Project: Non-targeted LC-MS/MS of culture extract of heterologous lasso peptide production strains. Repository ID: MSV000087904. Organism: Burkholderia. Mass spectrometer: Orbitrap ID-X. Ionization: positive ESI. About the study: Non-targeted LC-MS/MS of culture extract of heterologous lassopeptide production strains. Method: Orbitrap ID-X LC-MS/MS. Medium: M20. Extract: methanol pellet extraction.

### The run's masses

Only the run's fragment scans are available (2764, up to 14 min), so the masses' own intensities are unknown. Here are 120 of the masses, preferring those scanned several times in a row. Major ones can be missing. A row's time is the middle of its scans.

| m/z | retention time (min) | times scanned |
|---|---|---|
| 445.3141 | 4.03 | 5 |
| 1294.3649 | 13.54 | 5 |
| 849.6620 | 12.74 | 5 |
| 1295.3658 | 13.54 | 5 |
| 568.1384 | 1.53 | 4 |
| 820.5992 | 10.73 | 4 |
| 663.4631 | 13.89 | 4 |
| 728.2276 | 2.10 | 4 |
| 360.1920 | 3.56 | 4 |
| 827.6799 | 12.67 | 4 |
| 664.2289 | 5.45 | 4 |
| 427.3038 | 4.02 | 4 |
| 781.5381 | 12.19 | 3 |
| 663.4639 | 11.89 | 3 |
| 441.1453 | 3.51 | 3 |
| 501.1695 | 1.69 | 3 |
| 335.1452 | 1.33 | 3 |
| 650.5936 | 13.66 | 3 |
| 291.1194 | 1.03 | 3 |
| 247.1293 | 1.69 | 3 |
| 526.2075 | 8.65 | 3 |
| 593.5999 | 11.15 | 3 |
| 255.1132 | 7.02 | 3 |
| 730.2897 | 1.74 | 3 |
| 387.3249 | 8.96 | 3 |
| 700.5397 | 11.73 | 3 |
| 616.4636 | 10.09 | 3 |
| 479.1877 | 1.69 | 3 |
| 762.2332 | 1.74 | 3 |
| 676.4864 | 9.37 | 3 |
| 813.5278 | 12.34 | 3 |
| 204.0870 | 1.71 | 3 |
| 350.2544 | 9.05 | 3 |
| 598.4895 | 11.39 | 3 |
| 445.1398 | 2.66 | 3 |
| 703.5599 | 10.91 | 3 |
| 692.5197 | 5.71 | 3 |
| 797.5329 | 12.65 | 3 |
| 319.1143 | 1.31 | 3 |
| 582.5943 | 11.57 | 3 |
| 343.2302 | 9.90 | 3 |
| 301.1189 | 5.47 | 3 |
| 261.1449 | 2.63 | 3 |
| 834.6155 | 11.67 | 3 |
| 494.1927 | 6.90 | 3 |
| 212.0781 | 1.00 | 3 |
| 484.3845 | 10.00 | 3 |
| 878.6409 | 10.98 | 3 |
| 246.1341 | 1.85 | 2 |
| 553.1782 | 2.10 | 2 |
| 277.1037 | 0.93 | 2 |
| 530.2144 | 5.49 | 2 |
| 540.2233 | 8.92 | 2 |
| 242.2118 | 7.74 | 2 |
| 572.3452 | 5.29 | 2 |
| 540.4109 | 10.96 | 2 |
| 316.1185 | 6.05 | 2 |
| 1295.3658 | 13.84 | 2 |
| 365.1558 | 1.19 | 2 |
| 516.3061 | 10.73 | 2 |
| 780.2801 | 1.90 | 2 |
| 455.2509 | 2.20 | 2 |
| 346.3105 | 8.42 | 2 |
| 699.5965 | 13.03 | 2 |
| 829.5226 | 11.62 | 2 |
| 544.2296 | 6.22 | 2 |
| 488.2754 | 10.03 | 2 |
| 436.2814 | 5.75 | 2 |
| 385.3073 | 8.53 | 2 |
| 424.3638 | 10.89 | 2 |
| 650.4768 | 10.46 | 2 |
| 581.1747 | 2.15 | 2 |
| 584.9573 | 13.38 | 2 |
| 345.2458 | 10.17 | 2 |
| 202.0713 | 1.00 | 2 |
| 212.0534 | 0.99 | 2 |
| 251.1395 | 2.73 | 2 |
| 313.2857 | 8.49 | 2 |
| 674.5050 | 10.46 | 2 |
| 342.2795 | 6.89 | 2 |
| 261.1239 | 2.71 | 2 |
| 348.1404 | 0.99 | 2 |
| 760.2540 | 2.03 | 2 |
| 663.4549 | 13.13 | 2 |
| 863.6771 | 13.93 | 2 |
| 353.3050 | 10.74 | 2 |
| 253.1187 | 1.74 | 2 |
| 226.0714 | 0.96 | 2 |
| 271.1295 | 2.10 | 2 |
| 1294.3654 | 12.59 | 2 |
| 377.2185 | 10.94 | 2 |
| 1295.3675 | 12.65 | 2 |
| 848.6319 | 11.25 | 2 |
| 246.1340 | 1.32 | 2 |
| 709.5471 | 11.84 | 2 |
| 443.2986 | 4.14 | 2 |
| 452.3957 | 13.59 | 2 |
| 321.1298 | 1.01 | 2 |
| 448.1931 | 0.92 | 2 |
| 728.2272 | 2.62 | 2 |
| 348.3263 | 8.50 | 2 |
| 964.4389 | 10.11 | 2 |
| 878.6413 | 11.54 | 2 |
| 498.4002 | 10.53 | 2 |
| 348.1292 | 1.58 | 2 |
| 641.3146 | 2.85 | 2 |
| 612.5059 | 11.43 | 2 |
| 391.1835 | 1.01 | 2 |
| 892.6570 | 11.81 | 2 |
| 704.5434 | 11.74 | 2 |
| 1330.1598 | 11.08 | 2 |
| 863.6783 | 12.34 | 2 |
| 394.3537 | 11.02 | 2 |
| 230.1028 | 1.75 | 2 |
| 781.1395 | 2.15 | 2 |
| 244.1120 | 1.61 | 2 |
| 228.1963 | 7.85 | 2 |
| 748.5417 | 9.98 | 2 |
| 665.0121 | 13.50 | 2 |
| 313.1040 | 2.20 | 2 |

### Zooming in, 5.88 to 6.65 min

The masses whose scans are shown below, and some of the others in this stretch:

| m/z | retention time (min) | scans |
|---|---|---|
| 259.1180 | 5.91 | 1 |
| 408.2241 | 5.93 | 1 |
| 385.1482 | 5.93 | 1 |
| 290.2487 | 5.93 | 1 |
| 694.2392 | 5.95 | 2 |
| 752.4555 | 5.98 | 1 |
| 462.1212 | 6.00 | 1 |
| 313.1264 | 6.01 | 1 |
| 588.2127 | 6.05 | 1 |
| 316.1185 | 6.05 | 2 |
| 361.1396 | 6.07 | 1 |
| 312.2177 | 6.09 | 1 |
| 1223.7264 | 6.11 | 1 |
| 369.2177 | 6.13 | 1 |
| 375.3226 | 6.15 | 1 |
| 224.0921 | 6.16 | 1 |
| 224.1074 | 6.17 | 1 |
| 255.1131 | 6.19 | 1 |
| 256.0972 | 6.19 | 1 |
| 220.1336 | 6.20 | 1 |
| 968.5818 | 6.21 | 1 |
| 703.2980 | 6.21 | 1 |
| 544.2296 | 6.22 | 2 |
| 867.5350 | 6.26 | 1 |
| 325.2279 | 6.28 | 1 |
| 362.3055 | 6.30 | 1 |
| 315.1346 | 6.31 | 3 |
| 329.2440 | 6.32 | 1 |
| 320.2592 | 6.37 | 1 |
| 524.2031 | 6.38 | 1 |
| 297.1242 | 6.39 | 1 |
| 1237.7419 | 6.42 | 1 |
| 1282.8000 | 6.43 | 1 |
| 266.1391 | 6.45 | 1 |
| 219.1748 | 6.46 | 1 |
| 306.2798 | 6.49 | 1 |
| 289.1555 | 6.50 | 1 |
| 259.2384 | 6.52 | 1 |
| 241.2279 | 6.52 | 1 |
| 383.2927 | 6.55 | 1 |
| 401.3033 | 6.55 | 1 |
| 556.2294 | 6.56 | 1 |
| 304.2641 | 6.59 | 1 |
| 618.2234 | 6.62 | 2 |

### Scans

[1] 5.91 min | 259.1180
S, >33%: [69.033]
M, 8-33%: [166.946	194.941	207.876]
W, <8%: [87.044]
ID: Best ion formula, uncertain: C12H19O6+. Estimated probability 0.52.
Peaks:
  69.033: C4H5O+
  87.044: C4H7O2+
Candidates for C12H18O6 [M+H]+, with the chance of each:
  CC=CC(=O)OCC(O)C(O)COC(=O)C=CC: 11%
  C=C(C)C(=O)OCC(O)C(O)COC(=O)C(=C)C: 11%
  not listed: 78%

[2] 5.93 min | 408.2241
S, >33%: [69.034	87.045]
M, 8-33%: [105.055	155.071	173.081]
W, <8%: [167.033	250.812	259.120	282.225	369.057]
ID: Likely formula C18H30O9 ([M+NH4]+, ion C18H34NO9+). Estimated probability 0.93. Class: Carboxylic acids and derivatives.
Peaks:
  69.034: C4H5O+
  87.045: C4H7O2+
  105.055: C4H9O3+
  155.071: C8H11O3+
  167.033: C8H7O4+
  173.081: C8H13O4+
Candidates for C18H30O9 [M+NH4]+, with the chance of each:
  CCOC(=O)CC(C)OC(=O)CC(C)OC(=O)CC(C)OC(=O)CC(C)O (in silico): 21%
  not listed: 79%

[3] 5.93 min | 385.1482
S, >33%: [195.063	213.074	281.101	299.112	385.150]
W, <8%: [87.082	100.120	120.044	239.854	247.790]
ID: [M+Na]+ of C16H26O9, probably CC(O)CC(=O)OC(C)CC(=O)OC(C)CC(=O)OC(C)CC(=O)O. Estimated probability 0.78. Class: Carboxylic acids and derivatives.
Peaks:
  195.063: C8H12NaO4+
  213.074: C8H14NaO5+
  299.112: C14H19O7+
  385.150: C16H26NaO9+ (precursor)
Candidates for C16H26O9 [M+Na]+, with the chance of each:
  CC(O)CC(=O)OC(C)CC(=O)OC(C)CC(=O)OC(C)CC(=O)O: 78%
  not listed: 22%

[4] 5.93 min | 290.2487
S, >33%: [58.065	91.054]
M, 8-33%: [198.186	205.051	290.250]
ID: Likely formula C19H32NO ([M]+, ion C19H32NO+). Estimated probability 0.86. Class: Benzene and substituted derivatives.
Peaks:
  58.065: C3H8N+
  91.054: C7H7+
  198.186: C12H24NO+
  290.250: C19H32NO+ (precursor)
Candidates for C19H32NO [M]+, with the chance of each:
  CC(=O)CCCCCCCC[N+](C)(C)Cc1ccccc1 (in silico): 23%
  not listed: 77%

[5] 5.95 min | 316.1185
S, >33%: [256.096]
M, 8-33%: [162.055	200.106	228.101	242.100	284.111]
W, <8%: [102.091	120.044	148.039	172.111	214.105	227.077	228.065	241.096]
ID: Best ion formula, uncertain: C17H18NO5+. Estimated probability 0.81.
Peaks:
  162.055: C9H8NO2+
  200.106: C13H14NO+
  228.065: C13H10NO3+
  228.101: C14H14NO2+
  256.096: C15H14NO3+
Candidates for C17H17NO5 [M+H]+, with the chance of each:
  COC(=O)c1cc(C(=O)OC)cc(-n2c(C)cc(C=O)c2C)c1: 14%
  not listed: 86%

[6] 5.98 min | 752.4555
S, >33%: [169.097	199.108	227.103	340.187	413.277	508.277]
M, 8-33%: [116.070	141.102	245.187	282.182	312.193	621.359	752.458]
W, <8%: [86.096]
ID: Best ion formula, uncertain: C36H62N7O10+. Estimated probability 0.58.
Peaks:
  86.096: C5H12N+
  116.070: C5H10NO2+
  141.102: C7H13N2O+
  169.097: C8H13N2O2+
  199.108: C9H15N2O3+
  245.187: C12H25N2O3+
  282.182: C14H24N3O3+
  508.277: C24H38N5O7+
  621.359: C30H49N6O8+
  752.458: C36H62N7O10+ (precursor)

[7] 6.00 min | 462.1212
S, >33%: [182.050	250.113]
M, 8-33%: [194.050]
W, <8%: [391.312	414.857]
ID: [M+H]+ of C16H24N5O7PS, probably 2-methylthio-N(6)-dimethylallyladenine 5'-monophosphate, CSc1nc(NCC=C(C)C)c2ncn(C3OC(COP(=O)(O)O)C(O)C3O)c2n1. Estimated probability 0.76. Class: Purine nucleotides.
Peaks:
  182.050: C6H8N5S+
  194.050: C7H8N5S+
Candidates for C16H24N5O7PS [M+H]+, with the chance of each:
  2-methylthio-N(6)-dimethylallyladenine 5'-monophosphate, CSc1nc(NCC=C(C)C)c2ncn(C3OC(COP(=O)(O)O)C(O)C3O)c2n1: 76%
  not listed: 24%

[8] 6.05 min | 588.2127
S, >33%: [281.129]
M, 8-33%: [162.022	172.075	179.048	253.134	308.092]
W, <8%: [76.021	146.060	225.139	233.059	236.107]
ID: Best ion formula, uncertain: C27H34N5O8S+. Estimated probability 0.81. Class: Carboxylic acids and derivatives.
Peaks:
  76.021: C2H6NS+
  146.060: C9H8NO+
  162.022: C5H8NO3S+
  172.075: C11H10NO+
  225.139: C15H17N2+

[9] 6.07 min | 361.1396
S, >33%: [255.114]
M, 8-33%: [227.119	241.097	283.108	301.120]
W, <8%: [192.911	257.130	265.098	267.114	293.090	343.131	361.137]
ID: Likely formula C18H20N2O6 ([M+H]+, ion C18H21N2O6+). Estimated probability 0.78.
Peaks:
  241.097: C14H13N2O2+
  255.114: C15H15N2O2+
  265.098: C16H13N2O2+
  283.108: C16H15N2O3+
  361.137: C18H21N2O6+ (precursor)

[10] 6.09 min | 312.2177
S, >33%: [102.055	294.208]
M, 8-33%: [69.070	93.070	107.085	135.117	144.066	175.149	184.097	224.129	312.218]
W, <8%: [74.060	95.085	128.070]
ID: Ion formula C17H30NO4+; adduct and structure open. Estimated probability 1.00.
Peaks:
  69.070: C5H9+
  74.060: C3H8NO+
  93.070: C7H9+
  95.085: C7H11+
  102.055: C4H8NO2+
  107.085: C8H11+
  128.070: C6H10NO2+
  135.117: C10H15+
  144.066: C6H10NO3+
  175.149: C13H19+
  184.097: C9H14NO3+
  224.129: C12H18NO3+
  294.208: C17H28NO3+
  312.218: C17H30NO4+ (precursor)

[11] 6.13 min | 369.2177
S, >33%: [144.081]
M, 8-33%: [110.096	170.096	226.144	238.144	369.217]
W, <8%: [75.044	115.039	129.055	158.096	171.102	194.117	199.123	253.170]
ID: Level 2: Hirsutine | C22H28N2O3 | [M+H]+ | CCC1CN2CCc3c([nH]c4ccccc34)C2CC1C(=COC)C(=O)OC. Compound class: Corynanthean-type alkaloids.
Peaks:
  75.044: C3H7O2+
  110.096: C7H12N+
  115.039: C5H7O3+ (piece *C(=COC)C(=O)OC)
  129.055: C6H9O3+
  144.081: C10H10N+
  158.096: C11H12N+
  170.096: C12H12N+
  171.102: C9H15O3+
  194.117: C11H16NO2+
  199.123: C13H15N2+
  226.144: C12H20NO3+
  238.144: C13H20NO3+
  253.170: C17H21N2+ (piece *C1CC2c3[nH]c4ccccc4c3CCN2CC1CC)
  369.217: C22H29N2O3+ (precursor)

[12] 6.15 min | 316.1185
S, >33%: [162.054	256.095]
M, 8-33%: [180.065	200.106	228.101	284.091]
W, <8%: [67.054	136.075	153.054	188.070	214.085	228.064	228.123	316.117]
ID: Ion formula C17H18NO5+; adduct and structure open.

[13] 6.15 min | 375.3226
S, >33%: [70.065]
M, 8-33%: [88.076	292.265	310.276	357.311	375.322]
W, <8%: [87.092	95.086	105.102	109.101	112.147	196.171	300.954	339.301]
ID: Likely formula C20H42N2O4 ([M+H]+, ion C20H43N2O4+). Estimated probability 0.97.
Peaks:
  70.065: C4H8N+
  87.092: C4H11N2+
  88.076: C4H10NO+
  95.086: C7H11+
  105.102: C4H13N2O+
  109.101: C8H13+
  339.301: C20H39N2O2+
  357.311: C20H41N2O3+
  375.322: C20H43N2O4+ (precursor)

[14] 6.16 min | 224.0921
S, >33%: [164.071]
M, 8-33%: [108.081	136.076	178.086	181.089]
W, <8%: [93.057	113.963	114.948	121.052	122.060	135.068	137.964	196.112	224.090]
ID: Likely formula C11H13NO4 ([M+H]+, ion C11H14NO4+). Estimated probability 0.71.
Peaks:
  108.081: C7H10N+
  122.060: C7H8NO+
  136.076: C8H10NO+
  164.071: C9H10NO2+
  178.086: C10H12NO2+
  224.090: C11H14NO4+ (precursor)

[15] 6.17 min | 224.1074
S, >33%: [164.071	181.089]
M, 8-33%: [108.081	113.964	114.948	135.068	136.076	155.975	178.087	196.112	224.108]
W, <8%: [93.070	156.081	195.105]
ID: Best ion formula, uncertain: C15H14NO+.

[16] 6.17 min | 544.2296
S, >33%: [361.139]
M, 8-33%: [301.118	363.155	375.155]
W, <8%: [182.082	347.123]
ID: Tentative formulas, best first: C27H34N3O9+, score 0.30. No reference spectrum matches.

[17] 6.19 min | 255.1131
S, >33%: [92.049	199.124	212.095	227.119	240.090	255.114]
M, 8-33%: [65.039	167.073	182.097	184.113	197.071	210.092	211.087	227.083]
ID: Ion formula C15H15N2O2+; adduct and structure open. Estimated probability 0.99.
Peaks:
  65.039: C5H5+
  92.049: C6H6N+
  167.073: C12H9N+•
  182.097: C13H12N+
  184.113: C13H14N+
  197.071: C12H9N2O+
  199.124: C13H15N2+
  210.092: C14H12NO+
  211.087: C13H11N2O+
  212.095: C13H12N2O+•
  227.119: C14H15N2O+
  240.090: C14H12N2O2+•
  255.114: C15H15N2O2+ (precursor)

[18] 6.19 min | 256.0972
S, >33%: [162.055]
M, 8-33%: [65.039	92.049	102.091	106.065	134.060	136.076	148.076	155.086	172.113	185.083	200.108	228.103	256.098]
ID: Ion formula C15H14NO3+; adduct and structure open. Estimated probability 0.92.
Peaks:
  65.039: C5H5+
  92.049: C6H6N+
  106.065: C7H8N+
  134.060: C8H8NO+
  136.076: C8H10NO+
  148.076: C9H10NO+
  155.086: C12H11+
  162.055: C9H8NO2+
  172.113: C12H14N+
  185.083: C12H11NO+•
  200.108: C13H14NO+
  228.103: C14H14NO2+
  256.098: C15H14NO3+ (precursor)

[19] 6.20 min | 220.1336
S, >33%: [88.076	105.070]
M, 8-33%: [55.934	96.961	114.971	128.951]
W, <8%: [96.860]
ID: Likely formula C13H17NO2 ([M+H]+, ion C13H18NO2+). Estimated probability 0.92.
Peaks:
  88.076: C4H10NO+
  105.070: C8H9+
Candidates for C13H17NO2 [M+H]+, with the chance of each:
  2-(4-methylphenyl)-1-morpholin-4-ylethanone, Cc1ccc(CC(=O)N2CCOCC2)cc1: 20%
  1-morpholin-4-yl-3-phenylpropan-1-one, O=C(CCc1ccccc1)N1CCOCC1: 12%
  not listed: 68%

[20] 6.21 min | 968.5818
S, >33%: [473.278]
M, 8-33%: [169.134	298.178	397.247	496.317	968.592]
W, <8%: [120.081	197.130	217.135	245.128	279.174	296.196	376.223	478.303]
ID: Ion formula C49H78N9O11+; adduct and structure open. Estimated probability 0.96.
Peaks:
  120.081: C8H10N+
  169.134: C9H17N2O+
  245.128: C14H17N2O2+
  279.174: C20H23O+
  298.178: C15H20N7+
  968.592: C49H78N9O11+ (precursor)

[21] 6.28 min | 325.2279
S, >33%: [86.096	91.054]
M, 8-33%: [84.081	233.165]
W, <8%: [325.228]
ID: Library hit: Denatonium; C21H29N2O; [M]+; c1(C)cccc(C)c1NC(=O)C[N+](CC)(CC)Cc1ccccc1. Belongs to Organic acids and derivatives > Carboxylic acids and derivatives.
Peaks:
  84.081: C5H10N+
  86.096: C5H12N+
  91.054: C7H7+ benzyl/tropylium
  233.165: C14H21N2O+
  325.228: C21H29N2O+ (precursor)

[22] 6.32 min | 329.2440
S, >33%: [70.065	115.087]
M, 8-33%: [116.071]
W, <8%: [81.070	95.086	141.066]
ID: Likely formula C17H32N2O4 ([M+H]+, ion C17H33N2O4+). Estimated probability 0.83.
Peaks:
  70.065: C4H8N+
  95.086: C7H11+
  115.087: C5H11N2O+
  116.071: C5H10NO2+
  141.066: C6H9N2O2+

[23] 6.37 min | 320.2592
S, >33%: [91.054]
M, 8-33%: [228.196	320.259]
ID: Likely formula C20H34NO2 ([M]+, ion C20H34NO2+). Estimated probability 0.94. Class: Benzene and substituted derivatives.
Peaks:
  91.054: C7H7+
  228.196: C13H26NO2+
  320.259: C20H34NO2+ (precursor)
Candidates for C20H34NO2 [M]+, with the chance of each:
  C[N+](C)(CCCCCCCCCCC(=O)O)Cc1ccccc1 (in silico): 17%
  not listed: 83%

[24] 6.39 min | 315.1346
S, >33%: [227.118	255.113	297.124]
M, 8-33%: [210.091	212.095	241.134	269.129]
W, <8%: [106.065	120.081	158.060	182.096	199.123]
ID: Tentatively C=CC1=C(C)C(=O)NC1=Cc1[nH]c(C=O)c(CCC(=O)O)c1C or a related isomer (C17H18N2O4, [M+H]+). Estimated probability 0.51. Class: Tetrapyrroles and derivatives.
Peaks:
  106.065: C7H8N+
  158.060: C10H8NO+
  182.096: C13H12N+
  199.123: C13H15N2+
  210.091: C14H12NO+
  227.118: C14H15N2O+
  241.134: C15H17N2O+
  255.113: C15H15N2O2+
  269.129: C16H17N2O2+
  297.124: C17H17N2O3+
Candidates for C17H18N2O4 [M+H]+, with the chance of each:
  C=CC1=C(C)C(=O)NC1=Cc1[nH]c(C=O)c(CCC(=O)O)c1C: 23%
  C=CC1=C(C)C(=Cc2[nH]c(C=O)c(CCC(=O)O)c2C)NC1=O: 23%
  not listed: 54%

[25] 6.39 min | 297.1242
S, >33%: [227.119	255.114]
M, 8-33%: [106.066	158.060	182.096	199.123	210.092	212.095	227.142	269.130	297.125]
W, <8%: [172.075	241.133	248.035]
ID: Best ion formula, uncertain: C17H17N2O3+. Estimated probability 0.66.
Peaks:
  106.066: C7H8N+
  158.060: C10H8NO+
  172.075: C11H10NO+
  182.096: C13H12N+
  199.123: C13H15N2+
  210.092: C14H12NO+
  212.095: C13H12N2O+•
  227.119: C14H15N2O+
  241.133: C15H17N2O+
  255.114: C15H15N2O2+
  297.125: C17H17N2O3+ (precursor)

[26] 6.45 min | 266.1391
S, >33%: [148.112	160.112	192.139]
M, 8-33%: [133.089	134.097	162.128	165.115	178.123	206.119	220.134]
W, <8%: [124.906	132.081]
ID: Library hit: C(=O)(O)C(C)N(C(=O)COC)c1c(C)cccc1C; C14H19NO4; [M+H]+.
Peaks:
  132.081: C9H10N+
  134.097: C9H12N+
  148.112: C10H14N+
  160.112: C11H14N+
  162.128: C11H16N+
  165.115: C10H15NO+•
  178.123: C11H16NO+
  192.139: C12H18NO+

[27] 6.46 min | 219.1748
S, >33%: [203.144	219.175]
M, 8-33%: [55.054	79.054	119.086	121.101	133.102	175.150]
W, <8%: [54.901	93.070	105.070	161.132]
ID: Ion formula C15H23O+; adduct and structure open. Estimated probability 1.00. Class: Benzene and substituted derivatives.
Peaks:
  55.054: C4H7+
  79.054: C6H7+
  93.070: C7H9+
  105.070: C8H9+
  119.086: C9H11+
  121.101: C9H13+
  133.102: C10H13+
  161.132: C12H17+
  203.144: C14H19O+
  219.175: C15H23O+ (precursor)

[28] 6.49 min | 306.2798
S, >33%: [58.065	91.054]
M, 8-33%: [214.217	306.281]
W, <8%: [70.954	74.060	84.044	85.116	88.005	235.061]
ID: Likely formula C20H36NO ([M]+, ion C20H36NO+). Estimated probability 0.83. Class: Benzene and substituted derivatives.
Peaks:
  58.065: C3H8N+
  84.044: C4H6NO+
  91.054: C7H7+
  214.217: C13H28NO+
  306.281: C20H36NO+ (precursor)
Candidates for C20H36NO [M]+, with the chance of each:
  CCCCCCCCCCCC[N+](C)(O)Cc1ccccc1 (in silico): 7%
  C[N+](C)(CCCCCCCCCCCO)Cc1ccccc1 (in silico): 6%
  not listed: 87%

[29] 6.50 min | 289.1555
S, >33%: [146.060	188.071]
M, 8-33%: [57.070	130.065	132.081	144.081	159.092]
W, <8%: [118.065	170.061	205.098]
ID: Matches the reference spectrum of Trp-C5:0. Formula C16H20N2O3, ion [M+H]+, structure CCCCC(=O)NC(Cc1c[nH]c2ccccc12)C(=O)O.
Peaks:
  57.070: C4H9+ (piece *CCCC)
  118.065: C8H8N+ (piece *c1c[nH]c2ccccc12)
  130.065: C9H8N+ indolylmethyl (quinolinium)
  132.081: C9H10N+ (piece *Cc1c[nH]c2ccccc12)
  144.081: C10H10N+
  146.060: C9H8NO+
  159.092: C10H11N2+ tryptophan immonium
  170.061: C11H8NO+
  188.071: C11H10NO2+ (piece *C(Cc1c[nH]c2ccccc12)C(=O)O)
  205.098: C11H13N2O2+ (piece *NC(Cc1c[nH]c2ccccc12)C(=O)O)

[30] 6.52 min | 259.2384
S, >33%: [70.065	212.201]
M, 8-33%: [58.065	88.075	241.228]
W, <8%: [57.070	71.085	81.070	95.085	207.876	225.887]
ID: Likely formula C14H30N2O2 ([M+H]+, ion C14H31N2O2+). Estimated probability 0.99.
Peaks:
  57.070: C4H9+
  58.065: C3H8N+
  70.065: C4H8N+
  71.085: C5H11+
  88.075: C4H10NO+
  95.085: C7H11+
  212.201: C13H26NO+
  241.228: C14H29N2O+

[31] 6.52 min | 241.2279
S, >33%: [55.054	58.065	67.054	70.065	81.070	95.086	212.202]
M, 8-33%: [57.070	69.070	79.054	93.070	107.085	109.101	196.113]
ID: Appears at about the same time as scan 30, and together they fit one molecule, C14H30N2O2, as [M+H]+ there and [M+H-H2O]+ here. That would make the ion C14H29N2O+.
Peaks:
  55.054: C4H7+
  57.070: C4H9+
  58.065: C3H8N+
  67.054: C5H7+
  69.070: C5H9+
  70.065: C4H8N+
  79.054: C6H7+
  81.070: C6H9+
  93.070: C7H9+
  95.086: C7H11+
  107.085: C8H11+
  109.101: C8H13+
  212.202: C13H26NO+

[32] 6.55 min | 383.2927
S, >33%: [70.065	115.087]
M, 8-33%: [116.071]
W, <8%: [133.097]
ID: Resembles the [M+H]+ spectrum of FA 16:1 amide of ornithine (m/z 369.3112); the precursor differs by +O -H2. Formula C21H38N2O4, [M+H]+. Reads as CH2 oxidized to a carbonyl.
Peaks:
  70.065: C4H8N+
  115.087: C5H11N2O+
  116.071: C5H10NO2+
  133.097: C5H13N2O2+

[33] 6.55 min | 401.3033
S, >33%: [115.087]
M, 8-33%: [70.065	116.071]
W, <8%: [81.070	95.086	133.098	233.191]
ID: Likely formula C21H40N2O5 ([M+H]+, ion C21H41N2O5+). Estimated probability 0.97.
Peaks:
  70.065: C4H8N+
  115.087: C5H11N2O+
  116.071: C5H10NO2+

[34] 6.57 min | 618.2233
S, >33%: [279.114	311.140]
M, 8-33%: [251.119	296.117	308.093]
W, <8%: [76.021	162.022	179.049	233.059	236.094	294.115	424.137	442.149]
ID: Likely formula C28H35N5O9S ([M+H]+, ion C28H36N5O9S+). Estimated probability 0.91. Class: Carboxylic acids and derivatives.
Peaks:
  236.094: C9H18NO4S+

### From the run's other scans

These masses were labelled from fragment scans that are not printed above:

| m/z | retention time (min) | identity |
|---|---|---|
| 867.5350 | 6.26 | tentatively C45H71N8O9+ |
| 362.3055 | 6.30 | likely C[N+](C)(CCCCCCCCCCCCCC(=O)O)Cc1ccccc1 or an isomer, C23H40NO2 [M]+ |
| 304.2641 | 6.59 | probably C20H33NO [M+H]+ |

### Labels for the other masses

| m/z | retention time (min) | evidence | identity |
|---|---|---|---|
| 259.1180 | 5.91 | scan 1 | tentatively C12H19O6+ |
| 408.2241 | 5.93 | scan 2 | probably C18H30O9 [M+NH4]+ |
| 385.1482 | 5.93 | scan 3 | likely CC(O)CC(=O)OC(C)CC(=O)OC(C)CC(=O)OC(C)CC(=O)O, C16H26O9 [M+Na]+ |
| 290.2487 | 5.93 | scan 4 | probably C19H32NO [M]+ |
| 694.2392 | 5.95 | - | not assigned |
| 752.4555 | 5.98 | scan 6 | tentatively C36H62N7O10+ |
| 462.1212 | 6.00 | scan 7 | likely 2-methylthio-N(6)-dimethylallyladenine 5'-monophosphate, C16H24N5O7PS [M+H]+ |
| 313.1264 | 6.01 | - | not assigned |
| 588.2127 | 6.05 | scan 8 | tentatively C27H34N5O8S+ |
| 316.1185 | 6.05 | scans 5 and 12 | tentatively C17H18NO5+ |
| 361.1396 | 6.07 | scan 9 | probably C18H20N2O6 [M+H]+ |
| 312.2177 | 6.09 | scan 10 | C17H30NO4+ |
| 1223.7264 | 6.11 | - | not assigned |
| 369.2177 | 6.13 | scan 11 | putatively Hirsutine, C22H28N2O3 [M+H]+ |
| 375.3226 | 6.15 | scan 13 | probably C20H42N2O4 [M+H]+ |
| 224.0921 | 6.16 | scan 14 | probably C11H13NO4 [M+H]+ |
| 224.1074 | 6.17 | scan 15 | tentatively C15H14NO+ |
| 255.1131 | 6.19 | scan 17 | C15H15N2O2+ |
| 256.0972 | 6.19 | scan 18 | C15H14NO3+ |
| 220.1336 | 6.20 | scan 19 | probably C13H17NO2 [M+H]+ |
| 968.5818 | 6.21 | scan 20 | C49H78N9O11+ |
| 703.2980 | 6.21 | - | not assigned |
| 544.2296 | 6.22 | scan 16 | not assigned |
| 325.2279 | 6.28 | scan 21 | putatively Denatonium, C21H29N2O [M]+, usually a lab contaminant |
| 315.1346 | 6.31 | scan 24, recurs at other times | tentatively C=CC1=C(C)C(=O)NC1=Cc1[nH]c(C=O)c(CCC(=O)O)c1C or an isomer, C17H18N2O4 [M+H]+ (perhaps background, or a peak's tail) |
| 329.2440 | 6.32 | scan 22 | probably C17H32N2O4 [M+H]+ |
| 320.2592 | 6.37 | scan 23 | probably C20H34NO2 [M]+ |
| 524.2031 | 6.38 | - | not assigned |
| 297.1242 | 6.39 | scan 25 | tentatively C17H17N2O3+ |
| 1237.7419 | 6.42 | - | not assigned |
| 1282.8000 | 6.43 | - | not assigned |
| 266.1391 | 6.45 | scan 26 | putatively COCC(=O)N(c1c(C)cccc1C)C(C)C(=O)O, C14H19NO4 [M+H]+ |
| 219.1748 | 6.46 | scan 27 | C15H23O+ |
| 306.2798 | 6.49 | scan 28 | probably C20H36NO [M]+ |
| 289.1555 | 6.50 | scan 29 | putatively Trp-C5:0, C16H20N2O3 [M+H]+ |
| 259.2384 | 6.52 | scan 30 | probably C14H30N2O2 [M+H]+ |
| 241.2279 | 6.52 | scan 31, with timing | probably [M+H-H2O]+ of the molecule that gives 259.2384 (C14H30N2O2) |
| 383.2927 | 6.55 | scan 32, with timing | probably [M+H-H2O]+ of the molecule that gives 401.3033 (C21H40N2O5) |
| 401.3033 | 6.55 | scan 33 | probably C21H40N2O5 [M+H]+ |
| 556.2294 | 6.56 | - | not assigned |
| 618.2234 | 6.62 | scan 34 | probably C28H35N5O9S [M+H]+ |

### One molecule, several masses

- At 6.52 min, 2 masses probably come from one molecule, C14H30N2O2: 259.2384 [M+H]+ and 241.2279 [M+H-H2O]+.
- At 6.55 min, 2 masses probably come from one molecule, C21H40N2O5: 401.3033 [M+H]+ and 383.2927 [M+H-H2O]+.